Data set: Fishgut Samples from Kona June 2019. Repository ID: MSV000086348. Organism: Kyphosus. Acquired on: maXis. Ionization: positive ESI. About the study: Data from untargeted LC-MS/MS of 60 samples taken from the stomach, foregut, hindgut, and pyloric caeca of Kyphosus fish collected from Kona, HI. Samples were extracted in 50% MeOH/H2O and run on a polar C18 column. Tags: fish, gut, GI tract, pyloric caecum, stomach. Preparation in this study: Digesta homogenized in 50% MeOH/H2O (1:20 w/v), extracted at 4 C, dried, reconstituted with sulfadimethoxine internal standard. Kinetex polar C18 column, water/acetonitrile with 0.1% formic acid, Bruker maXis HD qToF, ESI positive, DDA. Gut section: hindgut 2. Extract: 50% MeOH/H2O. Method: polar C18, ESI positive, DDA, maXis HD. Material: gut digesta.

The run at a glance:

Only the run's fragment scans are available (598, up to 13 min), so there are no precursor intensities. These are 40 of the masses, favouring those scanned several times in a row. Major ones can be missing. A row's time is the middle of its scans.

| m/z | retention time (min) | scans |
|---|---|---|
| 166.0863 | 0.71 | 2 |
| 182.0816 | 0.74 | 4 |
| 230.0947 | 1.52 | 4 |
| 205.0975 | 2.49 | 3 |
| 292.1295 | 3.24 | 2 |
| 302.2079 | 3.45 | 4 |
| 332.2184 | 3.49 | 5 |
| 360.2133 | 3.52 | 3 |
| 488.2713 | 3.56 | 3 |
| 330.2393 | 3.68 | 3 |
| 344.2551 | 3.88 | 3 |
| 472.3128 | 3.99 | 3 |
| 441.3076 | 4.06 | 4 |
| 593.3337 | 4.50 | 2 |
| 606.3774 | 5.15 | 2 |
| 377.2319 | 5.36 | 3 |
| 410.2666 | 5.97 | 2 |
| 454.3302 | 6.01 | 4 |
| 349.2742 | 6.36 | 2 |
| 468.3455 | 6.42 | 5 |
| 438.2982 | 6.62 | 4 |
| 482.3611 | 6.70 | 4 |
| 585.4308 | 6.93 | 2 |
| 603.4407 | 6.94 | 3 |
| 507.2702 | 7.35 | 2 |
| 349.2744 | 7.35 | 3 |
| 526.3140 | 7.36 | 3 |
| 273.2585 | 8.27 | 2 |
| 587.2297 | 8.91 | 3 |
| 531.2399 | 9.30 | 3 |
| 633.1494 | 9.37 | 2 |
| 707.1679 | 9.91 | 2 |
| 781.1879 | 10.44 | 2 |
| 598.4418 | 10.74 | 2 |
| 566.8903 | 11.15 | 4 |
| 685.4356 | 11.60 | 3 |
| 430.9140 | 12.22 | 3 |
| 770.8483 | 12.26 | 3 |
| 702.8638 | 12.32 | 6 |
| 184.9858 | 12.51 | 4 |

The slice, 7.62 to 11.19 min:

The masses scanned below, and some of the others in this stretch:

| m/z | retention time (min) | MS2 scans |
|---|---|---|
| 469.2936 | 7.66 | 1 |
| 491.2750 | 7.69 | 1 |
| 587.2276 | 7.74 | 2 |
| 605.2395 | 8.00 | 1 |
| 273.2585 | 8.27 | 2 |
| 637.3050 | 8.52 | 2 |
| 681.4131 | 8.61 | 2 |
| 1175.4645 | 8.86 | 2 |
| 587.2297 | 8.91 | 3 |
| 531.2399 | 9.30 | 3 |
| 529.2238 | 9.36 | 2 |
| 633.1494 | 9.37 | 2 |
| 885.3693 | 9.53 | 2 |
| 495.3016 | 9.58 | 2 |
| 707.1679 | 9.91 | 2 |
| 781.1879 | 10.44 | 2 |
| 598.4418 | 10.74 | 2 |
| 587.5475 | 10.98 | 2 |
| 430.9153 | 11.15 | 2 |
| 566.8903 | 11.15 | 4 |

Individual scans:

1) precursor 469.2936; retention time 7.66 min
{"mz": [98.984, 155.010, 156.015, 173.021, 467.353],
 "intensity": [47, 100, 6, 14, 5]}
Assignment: Tentatively the lipid LPG O-16:1 (C22H45O8P, [M+H]+).
Annotated peaks:
98.984 H4O4P+
155.010 C3H8O5P+
173.021 C3H10O6P+

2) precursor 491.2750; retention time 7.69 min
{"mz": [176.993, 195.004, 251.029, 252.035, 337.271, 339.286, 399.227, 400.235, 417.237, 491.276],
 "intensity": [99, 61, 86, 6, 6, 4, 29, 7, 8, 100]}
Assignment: Appears at about the same time as scan 1, and together they fit one molecule, C22H45O8P, as [M+H]+ there and [M+Na]+ here. Likely the lipid LPG O-16:1 (C22H45O8P, [M+Na]+).
Annotated peaks:
176.993 C3H7NaO5P+
195.004 C3H9NaO6P+
251.029 C6H13NaO7P+
337.271 C19H38NaO3+ (loss of C3H7O5P)
339.286 C19H40NaO3+ (loss of C3H5O5P)
399.227 C19H37NaO5P+ (loss of C3H8O3)
417.237 C19H39NaO6P+ (loss of C3H6O2)
491.276 precursor

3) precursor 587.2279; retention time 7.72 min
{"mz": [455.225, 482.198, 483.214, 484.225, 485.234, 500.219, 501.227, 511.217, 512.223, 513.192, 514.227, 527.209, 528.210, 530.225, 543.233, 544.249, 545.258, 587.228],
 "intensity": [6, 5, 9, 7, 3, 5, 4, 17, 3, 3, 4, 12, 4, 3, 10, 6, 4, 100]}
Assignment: Losses from the precursor: C2H4O2 to 527.209, C3H2O3 to 501.227.

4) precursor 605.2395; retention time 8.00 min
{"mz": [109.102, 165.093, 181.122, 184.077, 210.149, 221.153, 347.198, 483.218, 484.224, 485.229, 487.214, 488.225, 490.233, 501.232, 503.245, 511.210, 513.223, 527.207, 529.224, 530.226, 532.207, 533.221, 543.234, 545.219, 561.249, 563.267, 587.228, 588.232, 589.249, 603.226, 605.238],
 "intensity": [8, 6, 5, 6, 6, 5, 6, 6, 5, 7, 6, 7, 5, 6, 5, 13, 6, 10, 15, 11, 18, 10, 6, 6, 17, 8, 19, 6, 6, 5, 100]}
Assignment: Candidate ion formulas, none certain: C33H32F3N4O4+ 0.27. Losses from the precursor: H2O to 587.228, CO2 to 561.249, C2H4O2 to 545.219. Low-mass fragments fit 109.102 C8H13+.

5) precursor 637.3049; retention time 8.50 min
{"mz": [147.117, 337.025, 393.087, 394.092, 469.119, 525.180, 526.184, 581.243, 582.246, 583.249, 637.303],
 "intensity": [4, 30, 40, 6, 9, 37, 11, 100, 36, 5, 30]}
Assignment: Ion formula probably C33H51O8P2+.
Annotated peaks:
147.117 C11H15+
337.025 C11H15O8P2+
393.087 C15H23O8P2+
469.119 C21H27O8P2+ (loss of C12H24)
525.180 C25H35O8P2+ (loss of C8H16)
581.243 C29H43O8P2+ (loss of C4H8)
637.303 precursor

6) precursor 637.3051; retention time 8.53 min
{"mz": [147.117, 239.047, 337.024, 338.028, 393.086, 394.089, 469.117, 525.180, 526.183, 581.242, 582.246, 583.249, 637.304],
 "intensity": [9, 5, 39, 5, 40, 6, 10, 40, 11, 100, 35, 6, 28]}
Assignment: Ion formula probably C33H51O8P2+.
Annotated peaks:
147.117 C11H15+
239.047 C11H12O4P+
337.024 C11H15O8P2+
393.086 C15H23O8P2+
469.117 C21H27O8P2+ (loss of C12H24)
525.180 C25H35O8P2+ (loss of C8H16)
581.242 C29H43O8P2+ (loss of C4H8)
637.304 precursor

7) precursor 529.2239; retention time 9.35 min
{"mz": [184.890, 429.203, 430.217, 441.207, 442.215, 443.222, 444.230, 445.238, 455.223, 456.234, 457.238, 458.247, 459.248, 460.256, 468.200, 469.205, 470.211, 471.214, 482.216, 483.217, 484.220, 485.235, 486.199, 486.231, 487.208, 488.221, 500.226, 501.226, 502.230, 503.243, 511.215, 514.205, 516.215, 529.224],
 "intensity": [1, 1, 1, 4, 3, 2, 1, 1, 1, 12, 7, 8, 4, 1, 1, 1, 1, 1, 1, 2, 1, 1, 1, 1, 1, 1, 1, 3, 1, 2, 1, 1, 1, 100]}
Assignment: Losses from the precursor: CO2 to 485.235, CH2O2 to 483.217, C3H2O3 to 443.222.

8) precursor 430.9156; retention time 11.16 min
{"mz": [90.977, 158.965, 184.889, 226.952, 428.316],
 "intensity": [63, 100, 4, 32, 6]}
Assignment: Reads as salt cluster ion.

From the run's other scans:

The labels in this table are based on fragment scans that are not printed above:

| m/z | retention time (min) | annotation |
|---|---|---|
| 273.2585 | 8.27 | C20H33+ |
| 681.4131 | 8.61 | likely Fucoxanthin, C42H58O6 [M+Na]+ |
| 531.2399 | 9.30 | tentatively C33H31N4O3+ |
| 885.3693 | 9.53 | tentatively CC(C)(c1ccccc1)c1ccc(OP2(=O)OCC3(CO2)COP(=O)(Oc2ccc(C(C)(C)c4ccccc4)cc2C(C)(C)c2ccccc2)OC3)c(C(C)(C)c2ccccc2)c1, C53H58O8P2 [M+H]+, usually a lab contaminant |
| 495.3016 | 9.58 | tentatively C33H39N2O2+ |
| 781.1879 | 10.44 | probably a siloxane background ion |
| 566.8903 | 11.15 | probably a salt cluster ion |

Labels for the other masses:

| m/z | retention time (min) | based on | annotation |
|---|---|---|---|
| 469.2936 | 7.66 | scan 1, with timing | probably [M+H]+ of the molecule that gives 491.2750 (likely LPG O-16:1) |
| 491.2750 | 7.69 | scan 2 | likely LPG O-16:1, C22H45O8P [M+Na]+ |
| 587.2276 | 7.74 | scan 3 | no label |
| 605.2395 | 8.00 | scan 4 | no label |
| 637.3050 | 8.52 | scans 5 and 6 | tentatively C33H51O8P2+ |
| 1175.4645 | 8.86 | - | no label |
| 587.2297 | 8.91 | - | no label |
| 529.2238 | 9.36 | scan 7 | no label |
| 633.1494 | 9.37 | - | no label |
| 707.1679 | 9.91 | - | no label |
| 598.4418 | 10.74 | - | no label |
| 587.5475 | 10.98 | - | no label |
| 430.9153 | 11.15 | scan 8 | probably a salt cluster ion |

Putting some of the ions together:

- At 7.69 min, 2 masses probably come from one molecule, likely LPG O-16:1 (C22H45O8P): 491.2750 [M+Na]+ and 469.2936 [M+H]+.